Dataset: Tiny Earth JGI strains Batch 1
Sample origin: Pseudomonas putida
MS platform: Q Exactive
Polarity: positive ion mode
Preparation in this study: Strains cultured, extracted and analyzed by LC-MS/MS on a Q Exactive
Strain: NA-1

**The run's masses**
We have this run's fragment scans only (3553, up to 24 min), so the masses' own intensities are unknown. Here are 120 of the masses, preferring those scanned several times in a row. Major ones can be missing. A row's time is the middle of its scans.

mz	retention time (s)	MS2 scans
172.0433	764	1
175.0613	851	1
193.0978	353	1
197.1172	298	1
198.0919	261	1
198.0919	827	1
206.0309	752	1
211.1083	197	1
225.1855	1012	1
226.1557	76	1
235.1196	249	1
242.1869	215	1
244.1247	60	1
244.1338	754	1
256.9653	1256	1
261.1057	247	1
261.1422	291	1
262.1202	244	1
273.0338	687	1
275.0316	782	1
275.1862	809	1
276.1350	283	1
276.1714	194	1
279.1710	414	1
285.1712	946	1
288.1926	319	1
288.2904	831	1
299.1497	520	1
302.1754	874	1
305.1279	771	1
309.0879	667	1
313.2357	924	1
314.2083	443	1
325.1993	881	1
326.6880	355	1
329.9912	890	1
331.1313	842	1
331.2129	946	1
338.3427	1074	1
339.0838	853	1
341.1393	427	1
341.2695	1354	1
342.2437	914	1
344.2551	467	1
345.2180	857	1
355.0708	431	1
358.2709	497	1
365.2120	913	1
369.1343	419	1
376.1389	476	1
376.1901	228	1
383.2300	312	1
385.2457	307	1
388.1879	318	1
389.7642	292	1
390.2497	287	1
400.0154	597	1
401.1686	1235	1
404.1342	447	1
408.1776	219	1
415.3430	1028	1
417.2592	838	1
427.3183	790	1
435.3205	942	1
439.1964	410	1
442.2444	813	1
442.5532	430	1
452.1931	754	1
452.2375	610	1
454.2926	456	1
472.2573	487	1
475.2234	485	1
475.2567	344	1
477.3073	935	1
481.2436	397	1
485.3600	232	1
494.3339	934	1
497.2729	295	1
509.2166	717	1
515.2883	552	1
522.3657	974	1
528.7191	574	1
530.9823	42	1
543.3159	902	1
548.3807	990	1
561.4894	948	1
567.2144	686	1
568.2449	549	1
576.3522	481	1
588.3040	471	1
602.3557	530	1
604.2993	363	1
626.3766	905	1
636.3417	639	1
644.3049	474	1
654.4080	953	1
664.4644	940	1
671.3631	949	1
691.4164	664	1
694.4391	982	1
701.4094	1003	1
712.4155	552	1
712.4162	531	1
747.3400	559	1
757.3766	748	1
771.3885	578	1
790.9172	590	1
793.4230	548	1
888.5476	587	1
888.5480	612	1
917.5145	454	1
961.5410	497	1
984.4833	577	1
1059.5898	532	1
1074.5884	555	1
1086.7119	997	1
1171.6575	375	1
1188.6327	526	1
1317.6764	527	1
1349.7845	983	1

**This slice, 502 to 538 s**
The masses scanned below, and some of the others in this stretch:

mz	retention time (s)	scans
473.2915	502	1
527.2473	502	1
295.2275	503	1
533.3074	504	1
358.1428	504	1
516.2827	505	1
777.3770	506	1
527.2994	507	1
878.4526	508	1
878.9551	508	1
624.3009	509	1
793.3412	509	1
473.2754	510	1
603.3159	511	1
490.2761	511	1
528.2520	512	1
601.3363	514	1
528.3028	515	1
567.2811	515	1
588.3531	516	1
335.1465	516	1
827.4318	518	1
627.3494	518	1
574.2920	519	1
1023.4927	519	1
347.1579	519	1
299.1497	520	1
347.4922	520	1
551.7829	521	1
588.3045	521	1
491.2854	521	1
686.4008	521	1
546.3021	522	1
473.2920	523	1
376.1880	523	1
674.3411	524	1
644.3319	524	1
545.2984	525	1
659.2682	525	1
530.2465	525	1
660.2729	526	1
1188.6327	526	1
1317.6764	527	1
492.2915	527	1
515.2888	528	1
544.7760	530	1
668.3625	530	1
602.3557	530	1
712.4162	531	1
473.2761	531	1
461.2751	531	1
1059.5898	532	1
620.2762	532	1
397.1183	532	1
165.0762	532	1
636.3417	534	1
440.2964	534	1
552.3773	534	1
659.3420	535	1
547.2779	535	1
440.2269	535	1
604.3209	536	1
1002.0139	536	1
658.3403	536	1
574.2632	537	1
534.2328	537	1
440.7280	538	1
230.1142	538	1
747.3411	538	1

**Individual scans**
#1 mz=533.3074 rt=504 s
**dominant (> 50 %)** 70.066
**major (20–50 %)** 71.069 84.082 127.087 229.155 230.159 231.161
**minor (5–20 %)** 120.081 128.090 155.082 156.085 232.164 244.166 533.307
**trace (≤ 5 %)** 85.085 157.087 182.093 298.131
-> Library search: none. No formula scored well. By mass alone: 155.082 C7H11N2O2+, 127.087 C6H11N2O+, 120.081 C8H10N+, 84.082 C5H10N+. Commonly read as 84.082 (lysine or pipecolate immonium), though other structures fit.

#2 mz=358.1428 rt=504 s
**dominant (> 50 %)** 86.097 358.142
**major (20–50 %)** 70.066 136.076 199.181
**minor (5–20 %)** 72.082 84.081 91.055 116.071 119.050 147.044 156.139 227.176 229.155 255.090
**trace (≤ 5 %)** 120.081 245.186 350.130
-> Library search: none. No formula scored well. By mass alone: 156.139 C9H18NO+, 136.076 C8H10NO+, 116.071 C5H10NO2+, 91.055 C7H7+, 86.097 C5H12N+, 84.081 C5H10N+. Commonly read as 136.076 (tyrosine immonium), 86.097 (leucine or isoleucine immonium), though other structures fit.

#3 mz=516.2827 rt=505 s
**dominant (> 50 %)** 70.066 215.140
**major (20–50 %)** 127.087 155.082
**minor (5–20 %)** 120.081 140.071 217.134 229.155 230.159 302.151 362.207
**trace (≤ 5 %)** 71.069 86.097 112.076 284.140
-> C26H38N5O6+; most likely C26H37N5O6 as [M+H]+. No structure assigned.
Peak assignments:
- 70.066 = C4H8N+
- 112.076 = C6H10NO+
- 120.081 = C8H10N+
- 127.087 = C6H11N2O+
- 140.071 = C7H10NO2+
- 155.082 = C7H11N2O2+
- 215.140 = C10H19N2O3+
- 217.134 = C13H17N2O+
- 229.155 = C11H21N2O3+
- 302.151 = C16H20N3O3+
Possible structures for C26H37N5O6 [M+H]+ (probability):
- 0.20 CC(C)C(NC(=O)C1CCCN1C(=O)C(Cc1ccccc1)NC(=O)C1CCCN1C(=O)CN)C(=O)O (in silico)
- 0.80 not listed

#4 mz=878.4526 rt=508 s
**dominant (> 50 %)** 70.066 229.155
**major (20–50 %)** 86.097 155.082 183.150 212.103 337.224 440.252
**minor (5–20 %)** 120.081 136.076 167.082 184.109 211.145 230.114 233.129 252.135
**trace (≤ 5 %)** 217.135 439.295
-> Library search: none. No formula scored well. By mass alone: 167.082 C8H11N2O2+, 155.082 C7H11N2O2+, 136.076 C8H10NO+, 120.081 C8H10N+, 86.097 C5H12N+. Commonly read as 86.097 (leucine or isoleucine immonium), though other structures fit.

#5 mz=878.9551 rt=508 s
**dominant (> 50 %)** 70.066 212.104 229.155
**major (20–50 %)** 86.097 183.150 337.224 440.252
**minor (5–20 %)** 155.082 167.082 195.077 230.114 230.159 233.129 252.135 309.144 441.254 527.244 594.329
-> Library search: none. No formula scored well. By mass alone: 155.082 C7H11N2O2+, 86.097 C5H12N+, 70.066 C4H8N+. Commonly read as 86.097 (leucine or isoleucine immonium), 70.066 (proline immonium), though other structures fit.

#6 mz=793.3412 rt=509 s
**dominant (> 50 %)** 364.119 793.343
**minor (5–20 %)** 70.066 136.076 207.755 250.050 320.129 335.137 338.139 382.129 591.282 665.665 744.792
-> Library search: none. No formula scored well. By mass alone: 136.076 C8H10NO+, 70.066 C4H8N+. Commonly read as 70.066 (proline immonium), though other structures fit.

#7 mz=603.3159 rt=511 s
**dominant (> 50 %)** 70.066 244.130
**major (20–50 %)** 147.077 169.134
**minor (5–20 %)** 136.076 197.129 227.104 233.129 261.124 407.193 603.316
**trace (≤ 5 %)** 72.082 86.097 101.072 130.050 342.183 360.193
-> [M+H]+ of C29H42N6O8; a weak lead is CC(C)C(N)C(=O)N1CCCC1C(=O)NC(Cc1ccc(O)cc1)C(=O)N1CCCC1C(=O)NC(CCC(N)=O)C(=O)O or something close to it. Likely class: Polypeptides.
Peak assignments:
- 70.066 = C4H8N+
- 72.082 = C4H10N+
- 136.076 = C8H10NO+
- 147.077 = C5H11N2O3+
- 169.134 = C9H17N2O+
- 197.129 = C10H17N2O2+
- 227.104 = C10H15N2O4+
- 233.129 = C13H17N2O2+
- 244.130 = C10H18N3O4+
- 261.124 = C14H17N2O3+
- 407.193 = C19H27N4O6+ (C10H16N2O2 lost)
- 603.316 = C29H43N6O8+ (precursor)
Possible structures for C29H42N6O8 [M+H]+ (probability):
- 0.46 CC(C)C(N)C(=O)N1CCCC1C(=O)NC(Cc1ccc(O)cc1)C(=O)N1CCCC1C(=O)NC(CCC(N)=O)C(=O)O
- 0.54 not listed

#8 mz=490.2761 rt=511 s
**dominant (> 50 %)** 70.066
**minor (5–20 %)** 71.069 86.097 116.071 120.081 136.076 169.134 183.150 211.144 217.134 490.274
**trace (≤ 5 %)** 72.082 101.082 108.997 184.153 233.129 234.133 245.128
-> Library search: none. No formula scored well. By mass alone: 136.076 C8H10NO+, 120.081 C8H10N+, 116.071 C5H10NO2+, 86.097 C5H12N+. Commonly read as 136.076 (tyrosine immonium), 120.081 (phenylalanine immonium), though other structures fit.

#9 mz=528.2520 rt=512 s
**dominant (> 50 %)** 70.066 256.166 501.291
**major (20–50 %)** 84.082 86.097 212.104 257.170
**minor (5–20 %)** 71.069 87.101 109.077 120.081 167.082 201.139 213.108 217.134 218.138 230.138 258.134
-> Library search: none. No formula scored well. By mass alone: 120.081 C8H10N+, 109.077 C6H9N2+, 86.097 C5H12N+, 84.082 C5H10N+. Commonly read as 86.097 (leucine or isoleucine immonium), 84.082 (lysine or pipecolate immonium), though other structures fit.

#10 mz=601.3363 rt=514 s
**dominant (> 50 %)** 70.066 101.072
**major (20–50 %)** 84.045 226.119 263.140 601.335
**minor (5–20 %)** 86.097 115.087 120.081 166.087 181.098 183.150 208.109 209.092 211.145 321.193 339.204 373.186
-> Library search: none. No formula scored well. By mass alone: 120.081 C8H10N+, 115.087 C5H11N2O+, 101.072 C4H9N2O+, 86.097 C5H12N+, 84.045 C4H6NO+. Commonly read as 84.045 (glutamate or glutamine fragment), though other structures fit.

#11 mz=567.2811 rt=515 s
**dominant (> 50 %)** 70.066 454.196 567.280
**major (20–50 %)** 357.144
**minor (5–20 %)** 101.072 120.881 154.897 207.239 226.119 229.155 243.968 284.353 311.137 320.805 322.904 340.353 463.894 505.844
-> Tentative composition C28H40N4NaO7+. This ion alone may not settle the call.
Peak assignments:
- 70.066 = C4H8N+
- 101.072 = C4H9N2O+
- 226.119 = C10H16N3O3+
- 229.155 = C11H21N2O3+
- 357.144 = C17H22N2NaO5+
- 454.196 = C22H29N3NaO6+ (C6H11NO lost)
- 567.280 = C28H40N4NaO7+ (precursor)

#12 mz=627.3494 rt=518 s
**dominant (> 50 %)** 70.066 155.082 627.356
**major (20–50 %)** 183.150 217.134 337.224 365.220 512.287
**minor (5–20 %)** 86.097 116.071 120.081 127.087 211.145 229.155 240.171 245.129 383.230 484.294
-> C32H47N6O7+; most likely C32H46N6O7 as [M+H]+. No structure assigned. Likely class: Polypeptides.
Peak assignments:
- 70.066 = C4H8N+
- 86.097 = C5H12N+
- 116.071 = C5H10NO2+
- 120.081 = C8H10N+
- 127.087 = C6H11N2O+
- 155.082 = C7H11N2O2+
- 183.150 = C10H19N2O+
- 211.145 = C11H19N2O2+
- 217.134 = C13H17N2O+
- 229.155 = C11H21N2O3+
- 240.171 = C12H22N3O2+
- 245.129 = C14H17N2O2+
- 365.220 = C18H29N4O4+
- 383.230 = C18H31N4O5+
- 484.294 = C26H38N5O4+ (C6H9NO3 lost)
- 627.356 = C32H47N6O7+ (precursor)
Possible structures for C32H46N6O7 [M+H]+ (probability):
- 0.07 CC(C)CC(NC(=O)C1CCCN1C(=O)CNC(=O)C1CCCN1C(=O)C(N)Cc1ccccc1)C(=O)N1CCCC1C(=O)O (in silico)
- 0.03 CCC(C)C(NC(=O)C1CCCN1C(=O)CNC(=O)C1CCCN1C(=O)C(N)Cc1ccccc1)C(=O)N1CCCC1C(=O)O (in silico)
- 0.90 not listed

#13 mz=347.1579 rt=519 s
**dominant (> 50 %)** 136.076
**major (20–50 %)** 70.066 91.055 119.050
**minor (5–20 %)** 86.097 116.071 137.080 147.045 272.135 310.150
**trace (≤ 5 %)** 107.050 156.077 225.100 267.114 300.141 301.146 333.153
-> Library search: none. No formula scored well. By mass alone: 136.076 C8H10NO+, 116.071 C5H10NO2+, 91.055 C7H7+, 86.097 C5H12N+. Commonly read as 136.076 (tyrosine immonium), 91.055 (benzyl or tropylium), though other structures fit.

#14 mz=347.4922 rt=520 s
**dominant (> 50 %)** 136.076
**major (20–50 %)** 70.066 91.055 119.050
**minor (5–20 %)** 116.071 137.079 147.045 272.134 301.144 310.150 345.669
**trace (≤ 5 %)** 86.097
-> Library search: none. No formula scored well. By mass alone: 136.076 C8H10NO+, 116.071 C5H10NO2+, 91.055 C7H7+. Commonly read as 136.076 (tyrosine immonium), 91.055 (benzyl or tropylium), though other structures fit.

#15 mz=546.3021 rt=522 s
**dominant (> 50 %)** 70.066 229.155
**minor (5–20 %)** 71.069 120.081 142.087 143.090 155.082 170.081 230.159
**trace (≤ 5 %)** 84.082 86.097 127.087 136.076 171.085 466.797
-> Composition C28H41N4O7+; not identified further. The selected precursor is its M+1 isotope peak.

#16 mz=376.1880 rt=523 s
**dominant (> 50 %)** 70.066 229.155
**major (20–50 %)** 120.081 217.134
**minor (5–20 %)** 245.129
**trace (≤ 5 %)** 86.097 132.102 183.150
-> C19H26N3O5+; most likely C19H25N3O5 as [M+H]+. No structure assigned.
Peak assignments:
- 70.066 = C4H8N+
- 86.097 = C5H12N+
- 120.081 = C8H10N+
- 217.134 = C13H17N2O+ (C6H9NO4 lost)
- 229.155 = C11H21N2O3+ (C8H5NO2 lost)
- 245.129 = C14H17N2O2+ (C5H9NO3 lost)

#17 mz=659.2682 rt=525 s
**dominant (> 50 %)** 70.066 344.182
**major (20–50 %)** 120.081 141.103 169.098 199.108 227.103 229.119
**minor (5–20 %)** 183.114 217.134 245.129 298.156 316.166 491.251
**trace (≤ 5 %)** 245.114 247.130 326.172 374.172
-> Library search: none. No formula scored well. By mass alone: 169.098 C8H13N2O2+, 141.103 C7H13N2O+, 120.081 C8H10N+. Commonly read as 120.081 (phenylalanine immonium), though other structures fit.

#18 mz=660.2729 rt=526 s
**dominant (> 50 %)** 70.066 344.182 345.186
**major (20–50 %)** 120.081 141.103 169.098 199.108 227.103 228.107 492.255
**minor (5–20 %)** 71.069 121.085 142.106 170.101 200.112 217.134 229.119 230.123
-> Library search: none. No formula scored well. By mass alone: 169.098 C8H13N2O2+, 141.103 C7H13N2O+, 120.081 C8H10N+. Commonly read as 120.081 (phenylalanine immonium), though other structures fit.

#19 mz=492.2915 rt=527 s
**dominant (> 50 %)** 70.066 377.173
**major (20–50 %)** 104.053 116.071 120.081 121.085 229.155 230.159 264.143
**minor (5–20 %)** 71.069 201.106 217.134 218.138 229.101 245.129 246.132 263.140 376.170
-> C25H39N4O6+; most likely C25H38N4O6 as [M+H]+. No structure assigned. The selected precursor is its M+1 isotope peak.

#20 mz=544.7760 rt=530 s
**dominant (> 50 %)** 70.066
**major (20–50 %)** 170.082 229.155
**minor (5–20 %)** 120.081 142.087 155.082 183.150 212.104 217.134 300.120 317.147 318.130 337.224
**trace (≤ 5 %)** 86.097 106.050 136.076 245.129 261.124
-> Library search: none. No formula scored well. By mass alone: 170.082 C8H12NO3+, 155.082 C7H11N2O2+, 142.087 C7H12NO2+, 120.081 C8H10N+.

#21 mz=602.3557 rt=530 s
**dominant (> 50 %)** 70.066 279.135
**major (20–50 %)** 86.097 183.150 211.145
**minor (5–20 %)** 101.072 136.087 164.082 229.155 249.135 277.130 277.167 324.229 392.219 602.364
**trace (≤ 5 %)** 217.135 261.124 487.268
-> C31H48N5O7+; most likely C31H47N5O7 as [M+H]+. No structure assigned.
Peak assignments:
- 70.066 = C4H8N+
- 86.097 = C5H12N+
- 101.072 = C4H9N2O+
- 136.087 = C7H10N3+
- 164.082 = C8H10N3O+
- 183.150 = C10H19N2O+
- 211.145 = C11H19N2O2+
- 229.155 = C11H21N2O3+
- 277.167 = C14H21N4O2+
- 279.135 = C14H19N2O4+
- 324.229 = C17H30N3O3+
- 392.219 = C20H30N3O5+
- 602.364 = C31H48N5O7+ (precursor)
Possible structures for C31H47N5O7 [M+H]+ (probability):
- 0.08 CC(C)CC(N)C(=O)N1CCCC1C(=O)NC(CC(C)C)C(=O)NC(Cc1ccc(O)cc1)C(=O)N1CCCC1C(=O)O (in silico)
- 0.03 CC(C)CC(NC(=O)C(CC(C)C)NC(=O)C1CCCN1C(=O)C1CCCN1)C(=O)NC(Cc1ccc(O)cc1)C(=O)O (in silico)
- 0.89 not listed

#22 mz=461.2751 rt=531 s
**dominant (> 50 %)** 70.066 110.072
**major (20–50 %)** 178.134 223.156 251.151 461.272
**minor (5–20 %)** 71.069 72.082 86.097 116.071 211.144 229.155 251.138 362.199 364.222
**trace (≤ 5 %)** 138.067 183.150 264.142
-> C22H38N4NaO5+; most likely C22H38N4O5 as [M+Na]+. No structure assigned. This ion alone may not settle the call.
Peak assignments:
- 70.066 = C4H8N+
- 72.082 = C4H10N+
- 86.097 = C5H12N+
- 110.072 = C5H8N3+
- 116.071 = C5H10NO2+
- 138.067 = C6H8N3O+
- 178.134 = C10H16N3+
- 183.150 = C10H19N2O+
- 229.155 = C11H21N2O3+
- 251.138 = C11H20N2NaO3+
- 251.151 = C12H19N4O2+
- 364.222 = C17H31N3NaO4+ (C5H7NO lost)
- 461.272 = C22H38N4NaO5+ (precursor)

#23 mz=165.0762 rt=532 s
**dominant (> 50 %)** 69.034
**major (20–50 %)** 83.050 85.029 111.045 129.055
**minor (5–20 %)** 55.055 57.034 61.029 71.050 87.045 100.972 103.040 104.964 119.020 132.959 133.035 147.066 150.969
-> Composition C6H13O5+; not identified further.
Peak assignments:
- 55.055 = C4H7+ (C2H6O5 lost)
- 57.034 = C3H5O+ (C3H8O4 lost)
- 61.029 = C2H5O2+ (C4H8O3 lost)
- 69.034 = C4H5O+
- 71.050 = C4H7O+ (C2H6O4 lost)
- 83.050 = C5H7O+
- 85.029 = C4H5O2+
- 87.045 = C4H7O2+ (C2H6O3 lost)
- 103.040 = C4H7O3+ (C2H6O2 lost)
- 111.045 = C6H7O2+ (3 H2O lost)
- 129.055 = C6H9O3+ (2 H2O lost)
- 147.066 = C6H11O4+ (H2O lost)

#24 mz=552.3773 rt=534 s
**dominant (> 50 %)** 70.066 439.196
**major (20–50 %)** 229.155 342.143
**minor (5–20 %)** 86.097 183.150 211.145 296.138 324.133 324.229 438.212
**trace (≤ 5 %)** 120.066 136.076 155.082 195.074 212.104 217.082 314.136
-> C28H50N5O6+; most likely C28H49N5O6 as [M+H]+. No structure assigned.
Peak assignments:
- 70.066 = C4H8N+
- 86.097 = C5H12N+
- 183.150 = C10H19N2O+
- 211.145 = C11H19N2O2+
- 229.155 = C11H21N2O3+
- 296.138 = C14H20N2O5+•
- 324.229 = C17H30N3O3+
- 342.143 = C13H20N5O6+
Possible structures for C28H49N5O6 [M+H]+ (probability):
- 0.16 CCC(C)C(N)C(=O)N1CCCC1C(=O)NC(C(=O)N1CCCC1C(=O)NC(C(=O)O)C(C)CC)C(C)CC (in silico)
- 0.08 CC(C)CC(N)C(=O)N1CCCC1C(=O)NC(CC(C)C)C(=O)N1CCCC1C(=O)NC(CC(C)C)C(=O)O
- 0.76 not listed

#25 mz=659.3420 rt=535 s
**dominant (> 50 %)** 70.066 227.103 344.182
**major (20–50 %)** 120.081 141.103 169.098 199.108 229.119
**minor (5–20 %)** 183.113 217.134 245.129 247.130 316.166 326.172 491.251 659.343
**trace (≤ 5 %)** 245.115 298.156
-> Tentative composition C32H48N7O6S+. The selected precursor is its M+1 isotope peak.

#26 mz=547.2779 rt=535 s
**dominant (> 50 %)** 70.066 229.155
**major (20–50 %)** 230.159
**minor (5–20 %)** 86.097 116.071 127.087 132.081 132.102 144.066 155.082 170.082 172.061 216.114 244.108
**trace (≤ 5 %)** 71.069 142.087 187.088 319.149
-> C27H39N4O8+; most likely C27H38N4O8 as [M+H]+. No structure assigned.
Peak assignments:
- 70.066 = C4H8N+
- 86.097 = C5H12N+
- 116.071 = C5H10NO2+
- 127.087 = C6H11N2O+
- 132.081 = C9H10N+
- 132.102 = C6H14NO2+
- 144.066 = C6H10NO3+
- 155.082 = C7H11N2O2+
- 170.082 = C8H12NO3+
- 172.061 = C7H10NO4+
- 216.114 = C12H14N3O+
- 229.155 = C11H21N2O3+
- 244.108 = C13H14N3O2+
Possible structures for C27H38N4O8 [M+H]+ (probability):
- 0.11 CCC(C)C(NC(=O)C1CCCN1C(=O)C(Cc1ccccc1)NC(=O)C(C)NC(=O)CCC(=O)O)C(=O)O (in silico)
- 0.07 CC(C)CC(NC(=O)C(C)NC(=O)CCC(=O)O)C(=O)N1CCCC1C(=O)NC(Cc1ccccc1)C(=O)O
- 0.82 not listed

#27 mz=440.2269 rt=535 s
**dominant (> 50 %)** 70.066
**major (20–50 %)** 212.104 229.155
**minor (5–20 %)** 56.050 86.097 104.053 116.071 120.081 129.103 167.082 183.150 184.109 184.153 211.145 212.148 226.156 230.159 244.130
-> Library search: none. No formula scored well. By mass alone: 167.082 C8H11N2O2+, 129.103 C6H13N2O+, 120.081 C8H10N+, 116.071 C5H10NO2+, 86.097 C5H12N+.

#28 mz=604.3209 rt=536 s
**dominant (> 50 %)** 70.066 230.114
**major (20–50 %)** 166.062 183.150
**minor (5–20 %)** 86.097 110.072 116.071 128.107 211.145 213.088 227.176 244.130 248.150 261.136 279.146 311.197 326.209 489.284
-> Tentative composition C26H46N5O11+.
Peak assignments:
- 70.066 = C4H8N+
- 86.097 = C5H12N+
- 110.072 = C5H8N3+
- 116.071 = C5H10NO2+
- 128.107 = C7H14NO+
- 166.062 = C7H8N3O2+
- 183.150 = C10H19N2O+
- 211.145 = C11H19N2O2+
- 213.088 = C9H13N2O4+
- 227.176 = C12H23N2O2+
- 230.114 = C9H16N3O4+
- 244.130 = C10H18N3O4+
- 248.150 = C11H22NO5+
- 261.136 = C13H17N4O2+
- 311.197 = C16H27N2O4+
- 326.209 = C16H28N3O4+
- 489.284 = C23H41N2O9+ (C3H5N3O2 lost)

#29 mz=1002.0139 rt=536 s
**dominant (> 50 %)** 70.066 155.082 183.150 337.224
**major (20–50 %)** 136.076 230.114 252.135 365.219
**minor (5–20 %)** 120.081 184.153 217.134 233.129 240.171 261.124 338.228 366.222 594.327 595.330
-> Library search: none. No formula scored well. By mass alone: 155.082 C7H11N2O2+, 136.076 C8H10NO+, 120.081 C8H10N+. Commonly read as 136.076 (tyrosine immonium), 120.081 (phenylalanine immonium), though other structures fit.

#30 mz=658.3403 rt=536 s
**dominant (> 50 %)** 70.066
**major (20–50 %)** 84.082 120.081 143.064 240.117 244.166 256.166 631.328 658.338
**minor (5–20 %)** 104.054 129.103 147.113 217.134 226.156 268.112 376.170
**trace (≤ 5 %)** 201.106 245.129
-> C32H48N7O6S+; most likely C32H47N7O6S as [M+H]+. No structure assigned.
Peak assignments:
- 70.066 = C4H8N+
- 84.082 = C5H10N+
- 104.054 = C4H10NS+
- 120.081 = C8H10N+
- 129.103 = C6H13N2O+
- 143.064 = C6H11N2S+
- 147.113 = C6H15N2O2+
- 217.134 = C13H17N2O+
- 226.156 = C11H20N3O2+
- 240.117 = C11H18N3OS+
- 244.166 = C11H22N3O3+
- 256.166 = C12H22N3O3+
- 268.112 = C12H18N3O2S+
- 376.170 = C19H26N3O3S+
- 631.328 = C31H47N6O6S+ (HCN lost)
- 658.338 = C32H48N7O6S+ (precursor)

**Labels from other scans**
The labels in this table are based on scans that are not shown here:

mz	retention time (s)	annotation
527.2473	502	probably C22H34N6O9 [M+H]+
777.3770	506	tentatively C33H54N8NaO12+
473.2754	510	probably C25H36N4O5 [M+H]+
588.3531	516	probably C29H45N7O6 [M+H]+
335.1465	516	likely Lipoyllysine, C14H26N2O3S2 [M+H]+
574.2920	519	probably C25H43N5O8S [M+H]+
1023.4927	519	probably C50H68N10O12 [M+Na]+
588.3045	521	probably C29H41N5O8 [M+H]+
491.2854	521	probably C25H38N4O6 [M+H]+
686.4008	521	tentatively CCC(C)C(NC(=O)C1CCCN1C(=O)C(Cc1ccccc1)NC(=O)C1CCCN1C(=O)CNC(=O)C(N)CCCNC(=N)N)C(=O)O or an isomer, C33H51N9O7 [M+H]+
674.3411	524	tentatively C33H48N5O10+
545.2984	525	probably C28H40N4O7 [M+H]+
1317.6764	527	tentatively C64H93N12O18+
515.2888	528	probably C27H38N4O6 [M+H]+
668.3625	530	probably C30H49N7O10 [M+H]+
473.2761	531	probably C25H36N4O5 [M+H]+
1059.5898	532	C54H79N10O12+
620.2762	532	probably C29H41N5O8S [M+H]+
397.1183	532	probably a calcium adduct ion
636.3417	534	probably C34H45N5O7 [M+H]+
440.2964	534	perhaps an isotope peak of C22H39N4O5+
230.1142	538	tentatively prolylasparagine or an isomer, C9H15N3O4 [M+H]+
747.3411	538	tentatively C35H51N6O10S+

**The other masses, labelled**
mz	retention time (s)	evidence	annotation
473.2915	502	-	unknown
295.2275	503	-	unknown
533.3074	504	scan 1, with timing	probably [M+NH4]+ of the molecule that gives 516.2827 (C26H37N5O6)
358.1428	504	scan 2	unknown
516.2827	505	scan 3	probably C26H37N5O6 [M+H]+
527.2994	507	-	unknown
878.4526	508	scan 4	unknown
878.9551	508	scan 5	unknown
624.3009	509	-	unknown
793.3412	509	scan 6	unknown
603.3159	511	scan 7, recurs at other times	tentatively CC(C)C(N)C(=O)N1CCCC1C(=O)NC(Cc1ccc(O)cc1)C(=O)N1CCCC1C(=O)NC(CCC(N)=O)C(=O)O or an isomer, C29H42N6O8 [M+H]+ (perhaps background, or a peak's tail)
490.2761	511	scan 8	unknown
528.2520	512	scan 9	unknown
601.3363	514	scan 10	unknown
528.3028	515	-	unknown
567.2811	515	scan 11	tentatively C28H40N4NaO7+
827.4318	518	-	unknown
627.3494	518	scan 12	probably C32H46N6O7 [M+H]+
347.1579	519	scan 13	unknown
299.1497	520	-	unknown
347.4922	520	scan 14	unknown
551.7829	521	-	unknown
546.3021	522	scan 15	perhaps an isotope peak of C28H41N4O7+
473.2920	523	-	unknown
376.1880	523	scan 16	probably C19H25N3O5 [M+H]+
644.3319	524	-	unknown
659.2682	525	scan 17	unknown
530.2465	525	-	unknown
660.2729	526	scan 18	unknown
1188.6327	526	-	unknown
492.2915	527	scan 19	perhaps an isotope peak of C25H39N4O6+
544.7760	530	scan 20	unknown
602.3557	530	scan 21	probably C31H47N5O7 [M+H]+
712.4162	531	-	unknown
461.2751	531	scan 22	probably C22H38N4O5 [M+Na]+
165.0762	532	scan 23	C6H13O5+
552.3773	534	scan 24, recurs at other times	probably C28H49N5O6 [M+H]+ (perhaps background, or a peak's tail)
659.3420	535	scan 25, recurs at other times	perhaps an isotope peak of C32H48N7O6S+ (perhaps background, or a peak's tail)
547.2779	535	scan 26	probably C27H38N4O8 [M+H]+
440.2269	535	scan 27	unknown
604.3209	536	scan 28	tentatively C26H46N5O11+
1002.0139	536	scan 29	unknown
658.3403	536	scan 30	probably C32H47N7O6S [M+H]+
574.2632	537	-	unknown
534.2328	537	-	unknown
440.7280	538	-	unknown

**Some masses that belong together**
- At 505 s, 2 masses probably come from one molecule, C26H37N5O6: 516.2827 [M+H]+ and 533.3074 [M+NH4]+.